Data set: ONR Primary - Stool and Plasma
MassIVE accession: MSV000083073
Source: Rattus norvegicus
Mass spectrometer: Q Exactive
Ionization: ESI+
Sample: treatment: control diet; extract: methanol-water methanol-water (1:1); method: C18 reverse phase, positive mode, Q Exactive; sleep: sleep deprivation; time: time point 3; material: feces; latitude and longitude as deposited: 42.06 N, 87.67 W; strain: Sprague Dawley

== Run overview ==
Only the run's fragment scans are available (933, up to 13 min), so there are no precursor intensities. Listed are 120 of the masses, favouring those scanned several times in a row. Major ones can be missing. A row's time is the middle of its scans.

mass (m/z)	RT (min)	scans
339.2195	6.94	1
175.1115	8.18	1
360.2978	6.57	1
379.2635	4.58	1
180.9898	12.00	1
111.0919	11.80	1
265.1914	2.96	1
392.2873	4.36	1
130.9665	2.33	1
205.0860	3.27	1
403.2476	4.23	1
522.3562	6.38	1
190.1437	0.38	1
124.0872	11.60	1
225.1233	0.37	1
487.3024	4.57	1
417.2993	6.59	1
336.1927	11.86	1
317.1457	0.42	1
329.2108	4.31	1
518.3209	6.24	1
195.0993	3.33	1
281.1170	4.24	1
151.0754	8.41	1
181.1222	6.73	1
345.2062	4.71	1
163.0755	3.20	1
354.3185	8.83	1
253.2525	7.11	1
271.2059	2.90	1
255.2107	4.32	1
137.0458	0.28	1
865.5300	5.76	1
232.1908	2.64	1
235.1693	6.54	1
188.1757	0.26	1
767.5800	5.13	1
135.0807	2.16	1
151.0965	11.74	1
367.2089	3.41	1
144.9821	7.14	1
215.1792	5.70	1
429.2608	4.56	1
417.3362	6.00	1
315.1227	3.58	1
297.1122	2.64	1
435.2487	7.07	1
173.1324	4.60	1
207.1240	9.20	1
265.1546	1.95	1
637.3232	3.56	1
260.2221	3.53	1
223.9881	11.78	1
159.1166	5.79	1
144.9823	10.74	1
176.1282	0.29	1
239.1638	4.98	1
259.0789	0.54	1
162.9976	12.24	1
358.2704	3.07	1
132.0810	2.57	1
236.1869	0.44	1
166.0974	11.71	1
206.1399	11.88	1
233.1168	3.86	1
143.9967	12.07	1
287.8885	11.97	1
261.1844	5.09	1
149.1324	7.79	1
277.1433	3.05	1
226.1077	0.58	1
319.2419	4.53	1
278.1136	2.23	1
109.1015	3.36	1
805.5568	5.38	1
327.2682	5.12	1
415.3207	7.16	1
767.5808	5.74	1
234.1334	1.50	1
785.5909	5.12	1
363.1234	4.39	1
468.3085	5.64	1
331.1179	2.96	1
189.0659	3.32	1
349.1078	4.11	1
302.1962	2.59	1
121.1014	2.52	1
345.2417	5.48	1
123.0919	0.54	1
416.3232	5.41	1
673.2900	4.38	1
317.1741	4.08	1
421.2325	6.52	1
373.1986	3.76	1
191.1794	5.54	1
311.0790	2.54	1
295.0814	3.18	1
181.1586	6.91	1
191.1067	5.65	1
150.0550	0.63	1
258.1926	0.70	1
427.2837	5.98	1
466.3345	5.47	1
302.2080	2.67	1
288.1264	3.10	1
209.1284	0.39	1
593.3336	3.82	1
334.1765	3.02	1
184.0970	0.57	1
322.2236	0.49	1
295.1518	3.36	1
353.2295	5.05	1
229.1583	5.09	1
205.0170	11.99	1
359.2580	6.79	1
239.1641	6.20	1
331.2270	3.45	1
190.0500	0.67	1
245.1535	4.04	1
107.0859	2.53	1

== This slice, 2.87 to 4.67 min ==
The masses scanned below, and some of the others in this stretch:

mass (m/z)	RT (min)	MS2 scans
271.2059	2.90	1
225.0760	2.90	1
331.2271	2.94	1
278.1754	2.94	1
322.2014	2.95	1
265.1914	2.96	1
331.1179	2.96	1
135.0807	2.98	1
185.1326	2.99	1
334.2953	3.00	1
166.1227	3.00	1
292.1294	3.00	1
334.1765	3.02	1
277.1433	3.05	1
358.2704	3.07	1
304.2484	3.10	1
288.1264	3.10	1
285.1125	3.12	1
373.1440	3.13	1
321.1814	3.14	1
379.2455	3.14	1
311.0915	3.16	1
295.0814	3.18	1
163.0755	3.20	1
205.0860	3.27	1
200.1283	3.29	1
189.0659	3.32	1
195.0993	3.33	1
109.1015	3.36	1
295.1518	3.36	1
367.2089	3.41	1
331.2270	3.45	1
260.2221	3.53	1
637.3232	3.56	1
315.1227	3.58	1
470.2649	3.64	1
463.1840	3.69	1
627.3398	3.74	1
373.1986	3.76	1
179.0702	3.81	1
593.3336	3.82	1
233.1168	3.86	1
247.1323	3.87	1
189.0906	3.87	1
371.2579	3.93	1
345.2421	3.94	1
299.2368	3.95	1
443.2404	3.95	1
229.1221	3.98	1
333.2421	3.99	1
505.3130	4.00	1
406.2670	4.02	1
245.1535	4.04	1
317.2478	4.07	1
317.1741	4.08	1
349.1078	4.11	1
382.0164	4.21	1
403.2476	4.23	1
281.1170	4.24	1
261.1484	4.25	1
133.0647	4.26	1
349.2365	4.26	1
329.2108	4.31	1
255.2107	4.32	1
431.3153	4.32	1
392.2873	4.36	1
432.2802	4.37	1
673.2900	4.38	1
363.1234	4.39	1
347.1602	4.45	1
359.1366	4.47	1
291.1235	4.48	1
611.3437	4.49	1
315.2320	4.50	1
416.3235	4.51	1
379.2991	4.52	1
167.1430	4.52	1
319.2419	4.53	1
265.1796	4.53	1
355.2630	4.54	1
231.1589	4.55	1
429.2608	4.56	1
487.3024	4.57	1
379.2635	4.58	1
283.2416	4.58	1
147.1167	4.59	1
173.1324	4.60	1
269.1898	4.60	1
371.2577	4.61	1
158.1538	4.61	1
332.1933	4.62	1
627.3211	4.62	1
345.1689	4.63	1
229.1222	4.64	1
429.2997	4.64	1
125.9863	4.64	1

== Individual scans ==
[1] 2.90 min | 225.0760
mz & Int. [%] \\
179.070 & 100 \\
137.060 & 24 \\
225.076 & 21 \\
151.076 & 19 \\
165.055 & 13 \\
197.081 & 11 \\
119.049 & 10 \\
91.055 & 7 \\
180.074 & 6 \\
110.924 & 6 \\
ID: Likely formula C11H12O5 ([M+H]+, ion C11H13O5+).
Peak formulas, by exact mass:
- m/z 225.076 precursor
- m/z 197.081 C10H13O4+ (loss of CO)
- m/z 179.070 C10H11O3+ (loss of CH2O2)
- m/z 165.055 C9H9O3+ (loss of C2H4O2)
- m/z 151.076 C9H11O2+ (loss of C2H2O3)
- m/z 137.060 C8H9O2+ (loss of C3H4O3)
- m/z 119.049 C8H7O+
- m/z 91.055 C7H7+

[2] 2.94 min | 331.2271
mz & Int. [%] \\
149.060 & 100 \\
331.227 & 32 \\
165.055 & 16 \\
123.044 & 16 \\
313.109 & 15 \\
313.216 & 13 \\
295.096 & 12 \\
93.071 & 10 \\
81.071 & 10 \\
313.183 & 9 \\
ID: Composition C21H31O3+; not identified further.
Possible structures for C21H30O3 [M+H]+ (probability):
- Bezisterim, C#CC1(O)CCC2C3C(O)C=C4CC(O)CCC4(C)C3CCC21C 35%
- 16,17-Epoxypregnenolone, CC(=O)C12OC1CC1C3CC=C4CC(O)CCC4(C)C3CCC12C 6%
- Dehydroepiandrosterone acetate, CC(=O)OC1CCC2(C)C(=CCC3C4CCC(=O)C4(C)CCC32)C1 5%
- not listed 54%
Peak formulas, by exact mass:
- m/z 331.227 precursor
- m/z 313.216 C21H29O2+ (loss of H2O)
- m/z 165.055 C9H9O3+
- m/z 149.060 C9H9O2+
- m/z 123.044 C7H7O2+
- m/z 93.071 C7H9+
- m/z 81.071 C6H9+

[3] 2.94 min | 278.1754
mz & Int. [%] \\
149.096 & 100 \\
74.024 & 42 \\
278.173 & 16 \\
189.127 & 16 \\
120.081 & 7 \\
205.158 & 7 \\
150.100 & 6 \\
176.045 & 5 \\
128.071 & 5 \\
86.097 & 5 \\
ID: Composition C16H24NO3+; not identified further.
Peak formulas, by exact mass:
- m/z 278.173 precursor
- m/z 189.127 C13H17O+ (loss of C3H7NO2)
- m/z 149.096 C10H13O+
- m/z 128.071 C6H10NO2+
- m/z 120.081 C8H10N+
- m/z 86.097 C5H12N+
- m/z 74.024 C2H4NO2+

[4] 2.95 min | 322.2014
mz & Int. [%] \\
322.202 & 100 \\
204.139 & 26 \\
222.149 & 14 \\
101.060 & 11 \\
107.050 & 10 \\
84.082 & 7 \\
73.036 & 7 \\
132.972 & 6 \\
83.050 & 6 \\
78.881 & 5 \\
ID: Composition C18H28NO4+; not identified further.
Peak formulas, by exact mass:
- m/z 322.202 precursor
- m/z 222.149 C13H20NO2+
- m/z 204.139 C13H18NO+
- m/z 107.050 C7H7O+
- m/z 101.060 C5H9O2+
- m/z 84.082 C5H10N+
- m/z 83.050 C5H7O+

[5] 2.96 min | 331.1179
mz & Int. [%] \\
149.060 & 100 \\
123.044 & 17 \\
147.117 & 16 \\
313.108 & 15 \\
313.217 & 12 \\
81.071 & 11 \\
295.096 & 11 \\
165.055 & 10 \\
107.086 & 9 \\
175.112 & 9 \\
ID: Likely formula C18H18O6 ([M+H]+, ion C18H19O6+).
Peak formulas, by exact mass:
- m/z 313.108 C18H17O5+ (loss of H2O)
- m/z 175.112 C12H15O+
- m/z 165.055 C9H9O3+
- m/z 149.060 C9H9O2+
- m/z 147.117 C11H15+
- m/z 123.044 C7H7O2+
- m/z 107.086 C8H11+
- m/z 81.071 C6H9+

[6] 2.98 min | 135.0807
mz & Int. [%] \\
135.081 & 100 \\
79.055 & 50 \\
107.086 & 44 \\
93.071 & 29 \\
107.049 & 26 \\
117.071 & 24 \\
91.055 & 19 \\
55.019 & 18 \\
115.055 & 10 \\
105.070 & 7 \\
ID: Composition C9H11O+; not identified further.
Possible structures for C9H12O2 [M+H-H2O]+ (probability):
- 3a-hydroxy-5,6,7,7a-tetrahydro-4H-inden-1-one, O=C1C=CC2(O)CCCCC12 5%
- 7-hydroxy-3a,4,5,6,7,7a-hexahydroinden-1-one, O=C1C=CC2CCCC(O)C12 3%
- 3-(cyclohexen-1-yl)prop-2-enoic acid, O=C(O)C=CC1=CCCCC1 3%
- not listed 89%
Peak formulas, by exact mass:
- m/z 135.081 precursor
- m/z 117.071 C9H9+ (loss of H2O)
- m/z 107.086 C8H11+ (loss of CO)
- m/z 107.049 C7H7O+ (loss of C2H4)
- m/z 105.070 C8H9+ (loss of CH2O)
- m/z 93.071 C7H9+ (loss of C2H2O)
- m/z 91.055 C7H7+ (loss of C2H4O)
- m/z 79.055 C6H7+ (loss of C3H4O)
- m/z 55.019 C3H3O+ (loss of C6H8)

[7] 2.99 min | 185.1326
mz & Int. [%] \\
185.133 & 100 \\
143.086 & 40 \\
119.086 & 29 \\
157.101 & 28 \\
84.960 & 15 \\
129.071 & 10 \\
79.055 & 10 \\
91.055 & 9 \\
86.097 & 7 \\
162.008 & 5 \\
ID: The ion is best explained as C14H17+.
Peak formulas, by exact mass:
- m/z 185.133 precursor
- m/z 157.101 C12H13+ (loss of C2H4)
- m/z 143.086 C11H11+ (loss of C3H6)
- m/z 129.071 C10H9+ (loss of C4H8)
- m/z 119.086 C9H11+ (loss of C5H6)
- m/z 91.055 C7H7+ (loss of C7H10)
- m/z 79.055 C6H7+

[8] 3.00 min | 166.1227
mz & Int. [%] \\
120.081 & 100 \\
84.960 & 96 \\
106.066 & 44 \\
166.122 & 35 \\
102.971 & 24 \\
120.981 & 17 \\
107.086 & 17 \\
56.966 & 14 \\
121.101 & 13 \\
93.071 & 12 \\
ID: Composition C10H16NO+; not identified further.
Peak formulas, by exact mass:
- m/z 166.122 precursor
- m/z 121.101 C9H13+ (loss of CH3NO)
- m/z 120.081 C8H10N+ (loss of C2H6O)
- m/z 107.086 C8H11+ (loss of C2H5NO)
- m/z 106.066 C7H8N+ (loss of C3H8O)
- m/z 93.071 C7H9+ (loss of C3H7NO)

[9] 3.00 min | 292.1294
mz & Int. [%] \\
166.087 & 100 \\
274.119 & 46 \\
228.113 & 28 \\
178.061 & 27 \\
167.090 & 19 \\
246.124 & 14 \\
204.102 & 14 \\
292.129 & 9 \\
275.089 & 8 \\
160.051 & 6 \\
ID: Likely formula C14H17N3O4 ([M+H]+, ion C14H18N3O4+).
Peak formulas, by exact mass:
- m/z 292.129 precursor
- m/z 274.119 C14H16N3O3+ (loss of H2O)
- m/z 246.124 C13H16N3O2+ (loss of CH2O2)
- m/z 228.113 C13H14N3O+ (loss of CH2O2 + H2O)
- m/z 204.102 C12H14NO2+ (loss of C2H4N2O2)
- m/z 178.061 C8H8N3O2+
- m/z 166.087 C9H12NO2+
- m/z 160.051 C8H6N3O+

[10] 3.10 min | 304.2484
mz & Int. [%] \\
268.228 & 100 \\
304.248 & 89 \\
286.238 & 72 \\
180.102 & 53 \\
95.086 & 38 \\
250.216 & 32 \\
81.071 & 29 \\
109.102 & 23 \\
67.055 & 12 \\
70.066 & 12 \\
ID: Likely formula C16H33NO4 ([M+H]+, ion C16H34NO4+).
Peak formulas, by exact mass:
- m/z 304.248 precursor
- m/z 286.238 C16H32NO3+ (loss of H2O)
- m/z 268.228 C16H30NO2+ (loss of 2 H2O)
- m/z 250.216 C16H28NO+ (loss of 3 H2O)
- m/z 109.102 C8H13+
- m/z 95.086 C7H11+
- m/z 81.071 C6H9+
- m/z 70.066 C4H8N+
- m/z 67.055 C5H7+

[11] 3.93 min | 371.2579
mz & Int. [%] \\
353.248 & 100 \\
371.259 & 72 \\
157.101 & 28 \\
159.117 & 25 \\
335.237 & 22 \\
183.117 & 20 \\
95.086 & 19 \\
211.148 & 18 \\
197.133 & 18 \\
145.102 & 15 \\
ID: Composition C24H35O3+; not identified further.
Peak formulas, by exact mass:
- m/z 371.259 precursor
- m/z 353.248 C24H33O2+ (loss of H2O)
- m/z 335.237 C24H31O+ (loss of 2 H2O)
- m/z 211.148 C16H19+
- m/z 197.133 C15H17+
- m/z 183.117 C14H15+
- m/z 159.117 C12H15+
- m/z 157.101 C12H13+
- m/z 145.102 C11H13+
- m/z 95.086 C7H11+

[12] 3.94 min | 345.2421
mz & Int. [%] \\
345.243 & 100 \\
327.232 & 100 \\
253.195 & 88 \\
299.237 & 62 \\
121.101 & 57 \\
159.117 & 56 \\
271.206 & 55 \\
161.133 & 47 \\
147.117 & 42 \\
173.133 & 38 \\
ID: Composition C22H33O3+; not identified further.
Possible structures (probability):
- Dinorhyocholic acid, CC(C(=O)O)C1CCC2C3C(O)C(O)C4CC(O)CCC4(C)C3CCC12C as [M+H-2H2O]+ 17%
- CC1C(=O)OC2CC3C4CCC5CC6OC6CC5(C)C4CCC3(C)C21 as [M+H]+ 9%
- CC1C(=O)OC2CC3C4CCC5CC(O)C(O)CC5(C)C4CCC3(C)C21 as [M+H-H2O]+ 7%
- CC(C(=O)O)C1CCC2C3CC(=O)C45CC4CCC5(C)C3CCC12C as [M+H]+ 4%
- CC1C(=O)OC2CC3C4CCC5CC(=O)CCC5(C)C4CCC3(C)C21 as [M+H]+ 4%
- not listed 59%
Peak formulas, by exact mass:
- m/z 345.243 precursor
- m/z 327.232 C22H31O2+ (loss of H2O)
- m/z 299.237 C21H31O+ (loss of CH2O2)
- m/z 271.206 C19H27O+ (loss of C3H6O2)
- m/z 253.195 C19H25+ (loss of C3H8O3)
- m/z 173.133 C13H17+
- m/z 161.133 C12H17+
- m/z 159.117 C12H15+
- m/z 147.117 C11H15+
- m/z 121.101 C9H13+

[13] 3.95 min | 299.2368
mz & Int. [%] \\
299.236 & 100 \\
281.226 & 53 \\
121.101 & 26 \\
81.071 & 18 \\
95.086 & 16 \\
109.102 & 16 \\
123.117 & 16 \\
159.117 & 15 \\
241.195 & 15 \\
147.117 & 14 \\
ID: Composition C21H31O+; not identified further. Class: Steroids and steroid derivatives.
Peak formulas, by exact mass:
- m/z 299.236 precursor
- m/z 281.226 C21H29+ (loss of H2O)
- m/z 159.117 C12H15+
- m/z 147.117 C11H15+
- m/z 123.117 C9H15+
- m/z 121.101 C9H13+
- m/z 109.102 C8H13+
- m/z 95.086 C7H11+
- m/z 81.071 C6H9+

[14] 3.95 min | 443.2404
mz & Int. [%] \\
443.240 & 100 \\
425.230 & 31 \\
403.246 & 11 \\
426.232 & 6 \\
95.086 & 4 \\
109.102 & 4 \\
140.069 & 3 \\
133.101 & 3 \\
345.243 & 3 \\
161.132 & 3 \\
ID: Likely formula C24H36O6 ([M+Na]+, ion C24H36NaO6+).
Peak formulas, by exact mass:
- m/z 443.240 precursor
- m/z 425.230 C24H34NaO5+ (loss of H2O)
- m/z 345.243 C22H33O3+ (loss of C2H3NaO3)
- m/z 133.101 C10H13+
- m/z 109.102 C8H13+
- m/z 95.086 C7H11+

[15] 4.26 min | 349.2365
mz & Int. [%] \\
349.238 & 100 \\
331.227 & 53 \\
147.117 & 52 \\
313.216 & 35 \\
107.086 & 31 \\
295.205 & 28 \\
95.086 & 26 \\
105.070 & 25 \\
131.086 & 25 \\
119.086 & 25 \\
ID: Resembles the [M+H]+ spectrum of Alfaxalone (CC(=O)C1CCC2C3CCC4CC(O)CCC4(C)C3C(=O)CC12C, m/z 333.2424); the precursor differs by +O. 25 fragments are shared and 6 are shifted. Ion C21H33O4+, neutral C21H32O4. The scaffold is a hypothesis.
Peak formulas, by exact mass:
- m/z 349.238 precursor
- m/z 331.227 C21H31O3+ (loss of H2O)
- m/z 313.216 C21H29O2+ (loss of 2 H2O)
- m/z 147.117 C11H15+
- m/z 131.086 C10H11+
- m/z 119.086 C9H11+
- m/z 107.086 C8H11+
- m/z 105.070 C8H9+
- m/z 95.086 C7H11+

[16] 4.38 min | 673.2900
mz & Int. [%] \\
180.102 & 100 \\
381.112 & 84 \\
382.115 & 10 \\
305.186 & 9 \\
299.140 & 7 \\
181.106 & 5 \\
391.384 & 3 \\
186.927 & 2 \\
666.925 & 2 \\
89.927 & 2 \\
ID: Formula candidates: C33H45N4O9S+, score 0.08. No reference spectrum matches.

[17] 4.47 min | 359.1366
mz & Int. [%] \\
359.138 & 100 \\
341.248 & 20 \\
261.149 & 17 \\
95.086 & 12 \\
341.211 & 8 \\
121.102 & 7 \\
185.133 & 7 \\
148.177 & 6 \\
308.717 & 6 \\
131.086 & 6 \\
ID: Composition C20H20N2NaO3+; not identified further. This ion alone may not settle the call.

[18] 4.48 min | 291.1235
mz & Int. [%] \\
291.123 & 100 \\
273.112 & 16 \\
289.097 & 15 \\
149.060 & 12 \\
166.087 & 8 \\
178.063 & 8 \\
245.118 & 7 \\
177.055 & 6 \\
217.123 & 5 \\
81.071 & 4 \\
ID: Likely metal adduct ion.

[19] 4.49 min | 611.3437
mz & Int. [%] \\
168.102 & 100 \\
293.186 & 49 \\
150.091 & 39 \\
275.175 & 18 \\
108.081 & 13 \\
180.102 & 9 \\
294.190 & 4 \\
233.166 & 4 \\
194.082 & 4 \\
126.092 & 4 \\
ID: Ion formula probably C33H47N4O7+. Class: Tetrapyrroles and derivatives.
Peak formulas, by exact mass:
- m/z 293.186 C16H25N2O3+
- m/z 180.102 C10H14NO2+
- m/z 168.102 C9H14NO2+
- m/z 150.091 C9H12NO+
- m/z 108.081 C7H10N+

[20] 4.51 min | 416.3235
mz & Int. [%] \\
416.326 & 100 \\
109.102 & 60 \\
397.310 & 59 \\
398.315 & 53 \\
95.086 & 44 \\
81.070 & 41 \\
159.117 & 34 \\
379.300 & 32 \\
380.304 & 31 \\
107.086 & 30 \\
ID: Ion formula probably C27H43O3+. The selected precursor is its M+1 isotope peak.

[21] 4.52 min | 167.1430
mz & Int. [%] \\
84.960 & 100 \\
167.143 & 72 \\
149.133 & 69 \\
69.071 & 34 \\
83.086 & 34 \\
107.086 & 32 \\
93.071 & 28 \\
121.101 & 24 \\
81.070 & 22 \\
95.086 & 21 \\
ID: Composition C11H19O+; not identified further.
Peak formulas, by exact mass:
- m/z 167.143 precursor
- m/z 149.133 C11H17+ (loss of H2O)
- m/z 121.101 C9H13+ (loss of C2H6O)
- m/z 107.086 C8H11+ (loss of C3H8O)
- m/z 95.086 C7H11+ (loss of C4H8O)
- m/z 93.071 C7H9+ (loss of C4H10O)
- m/z 83.086 C6H11+ (loss of C5H8O)
- m/z 81.070 C6H9+ (loss of C5H10O)
- m/z 69.071 C5H9+ (loss of C6H10O)

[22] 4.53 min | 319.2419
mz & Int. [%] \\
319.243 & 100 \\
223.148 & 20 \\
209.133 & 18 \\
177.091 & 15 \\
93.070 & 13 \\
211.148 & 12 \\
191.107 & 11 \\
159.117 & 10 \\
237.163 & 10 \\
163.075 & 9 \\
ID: Ion formula probably C24H31+.
Peak formulas, by exact mass:
- m/z 319.243 precursor
- m/z 223.148 C17H19+ (loss of C7H12)
- m/z 211.148 C16H19+
- m/z 209.133 C16H17+
- m/z 159.117 C12H15+
- m/z 93.070 C7H9+

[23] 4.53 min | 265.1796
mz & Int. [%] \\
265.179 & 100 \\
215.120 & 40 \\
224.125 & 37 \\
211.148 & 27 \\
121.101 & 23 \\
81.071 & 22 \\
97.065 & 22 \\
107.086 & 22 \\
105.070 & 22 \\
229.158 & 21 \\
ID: Mass differences fit 2 H2O to 229.158, 3 H2O to 211.148. Small ions: 121.101 C9H13+, 107.086 C8H11+, 105.070 C8H9+, 97.065 C6H9O+, 81.071 C6H9+. No formula scored well. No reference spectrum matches.

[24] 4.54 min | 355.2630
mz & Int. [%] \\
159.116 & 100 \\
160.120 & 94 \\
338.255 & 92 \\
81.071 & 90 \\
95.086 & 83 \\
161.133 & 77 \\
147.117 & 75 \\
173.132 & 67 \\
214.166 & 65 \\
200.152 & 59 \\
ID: Ion formula probably C24H35O2+.
Peak formulas, by exact mass:
- m/z 173.132 C13H17+
- m/z 161.133 C12H17+
- m/z 159.116 C12H15+
- m/z 147.117 C11H15+
- m/z 95.086 C7H11+
- m/z 81.071 C6H9+

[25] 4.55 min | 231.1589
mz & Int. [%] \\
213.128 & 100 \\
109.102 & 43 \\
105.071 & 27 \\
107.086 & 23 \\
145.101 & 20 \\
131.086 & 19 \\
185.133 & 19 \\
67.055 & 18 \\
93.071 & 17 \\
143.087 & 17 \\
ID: Ion formula probably C12H23O4+.
Peak formulas, by exact mass:
- m/z 145.101 C11H13+
- m/z 143.087 C11H11+
- m/z 131.086 C10H11+
- m/z 109.102 C8H13+
- m/z 107.086 C8H11+
- m/z 105.071 C8H9+
- m/z 93.071 C7H9+
- m/z 67.055 C5H7+

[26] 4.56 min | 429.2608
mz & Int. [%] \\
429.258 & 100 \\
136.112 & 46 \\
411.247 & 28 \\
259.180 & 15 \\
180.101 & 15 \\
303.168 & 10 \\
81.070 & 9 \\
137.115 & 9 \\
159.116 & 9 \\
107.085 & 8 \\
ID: Small ions: 136.112 C9H14N+, 107.085 C8H11+, 81.070 C6H9+. No formula scored well. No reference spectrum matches.

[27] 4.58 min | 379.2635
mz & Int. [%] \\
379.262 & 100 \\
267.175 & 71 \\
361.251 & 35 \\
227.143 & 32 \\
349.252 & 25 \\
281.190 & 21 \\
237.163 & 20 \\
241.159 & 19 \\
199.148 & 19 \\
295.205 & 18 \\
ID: No formula scored well. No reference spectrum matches.

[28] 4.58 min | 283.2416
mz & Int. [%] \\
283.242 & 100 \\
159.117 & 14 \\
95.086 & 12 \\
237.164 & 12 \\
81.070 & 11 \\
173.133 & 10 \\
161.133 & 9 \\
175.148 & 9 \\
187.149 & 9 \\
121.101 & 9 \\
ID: Ion formula probably C21H31+.
Peak formulas, by exact mass:
- m/z 283.242 precursor
- m/z 187.149 C14H19+ (loss of C7H12)
- m/z 175.148 C13H19+
- m/z 173.133 C13H17+
- m/z 161.133 C12H17+
- m/z 159.117 C12H15+
- m/z 121.101 C9H13+
- m/z 95.086 C7H11+
- m/z 81.070 C6H9+

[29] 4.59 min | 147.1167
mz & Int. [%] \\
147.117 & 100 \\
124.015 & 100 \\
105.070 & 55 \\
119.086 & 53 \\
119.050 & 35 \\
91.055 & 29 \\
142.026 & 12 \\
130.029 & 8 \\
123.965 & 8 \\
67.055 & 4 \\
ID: Ion formula probably C11H15+. A better scan would help confirm this.

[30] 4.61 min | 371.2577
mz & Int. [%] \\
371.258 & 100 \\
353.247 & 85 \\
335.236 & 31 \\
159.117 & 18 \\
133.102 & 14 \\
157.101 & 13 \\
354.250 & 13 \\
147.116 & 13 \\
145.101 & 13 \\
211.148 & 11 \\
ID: Likely formula C24H38O5 ([M+H-2H2O]+, ion C24H35O3+).

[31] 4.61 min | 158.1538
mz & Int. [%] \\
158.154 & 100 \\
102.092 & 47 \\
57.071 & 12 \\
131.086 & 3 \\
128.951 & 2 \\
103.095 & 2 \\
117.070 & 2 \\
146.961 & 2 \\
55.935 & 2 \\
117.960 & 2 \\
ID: Likely formula C9H19NO ([M+H]+, ion C9H20NO+). A better scan would help confirm this.
Peak formulas, by exact mass:
- m/z 158.154 precursor
- m/z 102.092 C5H12NO+ (loss of C4H8)
- m/z 57.071 C4H9+

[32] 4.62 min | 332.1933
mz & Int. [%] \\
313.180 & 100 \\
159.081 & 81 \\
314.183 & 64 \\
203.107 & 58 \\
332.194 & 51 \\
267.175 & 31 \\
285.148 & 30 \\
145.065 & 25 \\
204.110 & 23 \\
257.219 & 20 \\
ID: [M+H]+ of C20H26O4; a weak lead is 15-Hydroxy-7-oxodehydroabietic acid, CC(C)(O)c1ccc2c(c1)C(=O)CC1C(C)(C(=O)O)CCCC21C or something close to it. Class: Prenol lipids. The selected precursor is its M+1 isotope peak.

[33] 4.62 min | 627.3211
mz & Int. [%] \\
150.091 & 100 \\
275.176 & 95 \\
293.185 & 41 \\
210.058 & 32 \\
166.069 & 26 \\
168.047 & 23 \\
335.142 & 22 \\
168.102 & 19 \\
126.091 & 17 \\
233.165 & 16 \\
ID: Likely formula C33H46N4O6S ([M+H]+, ion C33H47N4O6S+).
Peak formulas, by exact mass:
- m/z 275.176 C16H23N2O2+
- m/z 233.165 C14H21N2O+
- m/z 210.058 C8H10N4OS+•
- m/z 168.102 C9H14NO2+
- m/z 168.047 C8H10NOS+
- m/z 166.069 C9H12NS+
- m/z 150.091 C9H12NO+
- m/z 126.091 C7H12NO+

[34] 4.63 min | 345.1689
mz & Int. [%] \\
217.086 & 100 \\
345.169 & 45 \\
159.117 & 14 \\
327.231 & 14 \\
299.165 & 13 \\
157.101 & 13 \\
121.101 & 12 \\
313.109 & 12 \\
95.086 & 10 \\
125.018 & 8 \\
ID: Ion formula probably C20H25O5+.
Peak formulas, by exact mass:
- m/z 345.169 precursor
- m/z 299.165 C19H23O3+ (loss of CH2O2)
- m/z 217.086 C13H13O3+
- m/z 159.117 C12H15+
- m/z 157.101 C12H13+
- m/z 121.101 C9H13+
- m/z 95.086 C7H11+

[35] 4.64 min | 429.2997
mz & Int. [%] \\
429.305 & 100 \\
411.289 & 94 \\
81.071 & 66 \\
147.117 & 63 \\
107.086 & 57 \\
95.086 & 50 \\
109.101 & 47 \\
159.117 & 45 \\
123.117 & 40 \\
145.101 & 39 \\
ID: Composition C27H41O4+; not identified further.
Peak formulas, by exact mass:
- m/z 429.305 precursor
- m/z 159.117 C12H15+
- m/z 147.117 C11H15+
- m/z 145.101 C11H13+
- m/z 123.117 C9H15+
- m/z 109.101 C8H13+
- m/z 107.086 C8H11+
- m/z 95.086 C7H11+
- m/z 81.071 C6H9+

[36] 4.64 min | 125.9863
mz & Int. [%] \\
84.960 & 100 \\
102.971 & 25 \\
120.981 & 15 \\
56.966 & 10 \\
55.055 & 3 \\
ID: Probably not a sample metabolite as such: calcium adduct ion, CaC3H4NO2+.

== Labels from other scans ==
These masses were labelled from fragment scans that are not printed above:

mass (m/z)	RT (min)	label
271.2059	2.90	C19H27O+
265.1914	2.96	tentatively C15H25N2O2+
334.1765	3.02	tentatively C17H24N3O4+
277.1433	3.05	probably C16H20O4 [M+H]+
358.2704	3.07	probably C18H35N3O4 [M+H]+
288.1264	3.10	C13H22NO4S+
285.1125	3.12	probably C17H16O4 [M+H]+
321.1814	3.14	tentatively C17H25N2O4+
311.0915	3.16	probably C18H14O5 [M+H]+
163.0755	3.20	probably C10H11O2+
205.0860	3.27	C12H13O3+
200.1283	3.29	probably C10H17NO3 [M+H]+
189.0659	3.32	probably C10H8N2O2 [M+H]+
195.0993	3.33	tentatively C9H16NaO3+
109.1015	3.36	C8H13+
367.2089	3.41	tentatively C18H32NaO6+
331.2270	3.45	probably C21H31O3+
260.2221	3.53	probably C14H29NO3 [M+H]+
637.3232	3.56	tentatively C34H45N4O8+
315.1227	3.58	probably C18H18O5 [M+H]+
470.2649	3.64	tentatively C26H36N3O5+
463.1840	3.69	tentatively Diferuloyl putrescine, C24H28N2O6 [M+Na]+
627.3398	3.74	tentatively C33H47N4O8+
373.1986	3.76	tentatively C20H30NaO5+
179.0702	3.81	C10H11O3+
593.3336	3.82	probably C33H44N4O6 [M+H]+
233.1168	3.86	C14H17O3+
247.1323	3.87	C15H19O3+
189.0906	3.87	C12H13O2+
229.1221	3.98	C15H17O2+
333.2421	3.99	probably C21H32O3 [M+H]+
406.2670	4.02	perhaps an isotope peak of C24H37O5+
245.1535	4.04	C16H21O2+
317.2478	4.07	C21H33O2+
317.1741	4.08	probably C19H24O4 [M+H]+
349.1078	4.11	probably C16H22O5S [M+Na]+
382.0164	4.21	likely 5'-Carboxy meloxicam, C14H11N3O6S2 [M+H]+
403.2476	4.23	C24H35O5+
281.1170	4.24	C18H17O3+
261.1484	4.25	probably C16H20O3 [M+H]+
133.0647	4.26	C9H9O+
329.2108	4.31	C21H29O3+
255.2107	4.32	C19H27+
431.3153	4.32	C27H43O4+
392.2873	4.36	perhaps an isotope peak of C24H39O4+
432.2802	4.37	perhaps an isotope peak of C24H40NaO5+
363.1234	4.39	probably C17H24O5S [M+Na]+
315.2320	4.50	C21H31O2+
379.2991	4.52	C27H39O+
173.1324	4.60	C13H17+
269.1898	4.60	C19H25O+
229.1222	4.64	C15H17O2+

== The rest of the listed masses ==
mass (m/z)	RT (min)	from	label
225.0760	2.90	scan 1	probably C11H12O5 [M+H]+
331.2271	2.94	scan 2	C21H31O3+
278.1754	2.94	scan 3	C16H24NO3+
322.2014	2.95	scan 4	C18H28NO4+
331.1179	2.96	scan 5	probably C18H18O6 [M+H]+
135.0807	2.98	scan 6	C9H11O+
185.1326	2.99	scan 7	C14H17+
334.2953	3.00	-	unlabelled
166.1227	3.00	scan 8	C10H16NO+
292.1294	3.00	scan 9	probably C14H17N3O4 [M+H]+
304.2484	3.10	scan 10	probably C16H33NO4 [M+H]+
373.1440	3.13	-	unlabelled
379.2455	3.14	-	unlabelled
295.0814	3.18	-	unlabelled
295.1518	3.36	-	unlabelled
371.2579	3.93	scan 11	C24H35O3+
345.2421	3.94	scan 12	C22H33O3+
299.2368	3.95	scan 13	C21H31O+
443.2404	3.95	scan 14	probably C24H36O6 [M+Na]+
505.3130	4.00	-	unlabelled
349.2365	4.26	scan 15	probably C21H32O4 [M+H]+
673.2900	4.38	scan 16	unlabelled
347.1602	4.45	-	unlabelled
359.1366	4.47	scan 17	probably C20H20N2NaO3+
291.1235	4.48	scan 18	probably a metal adduct ion
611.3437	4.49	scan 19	tentatively C33H47N4O7+
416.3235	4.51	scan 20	perhaps an isotope peak of C27H43O3+
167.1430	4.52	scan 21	C11H19O+
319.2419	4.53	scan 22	tentatively C24H31+
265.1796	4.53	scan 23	unlabelled
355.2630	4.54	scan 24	tentatively C24H35O2+
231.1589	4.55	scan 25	tentatively C12H23O4+
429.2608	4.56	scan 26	unlabelled
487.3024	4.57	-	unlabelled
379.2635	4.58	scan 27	unlabelled
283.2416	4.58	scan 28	tentatively C21H31+
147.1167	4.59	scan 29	tentatively C11H15+
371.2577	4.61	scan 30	probably C24H38O5 [M+H-2H2O]+
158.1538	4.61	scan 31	probably C9H19NO [M+H]+
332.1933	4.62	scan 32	perhaps an isotope peak of C20H27O4+
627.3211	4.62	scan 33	probably C33H46N4O6S [M+H]+
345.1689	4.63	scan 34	tentatively C20H25O5+
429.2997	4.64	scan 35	C27H41O4+
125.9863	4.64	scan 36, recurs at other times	probably a calcium adduct ion (perhaps background, or a peak's tail)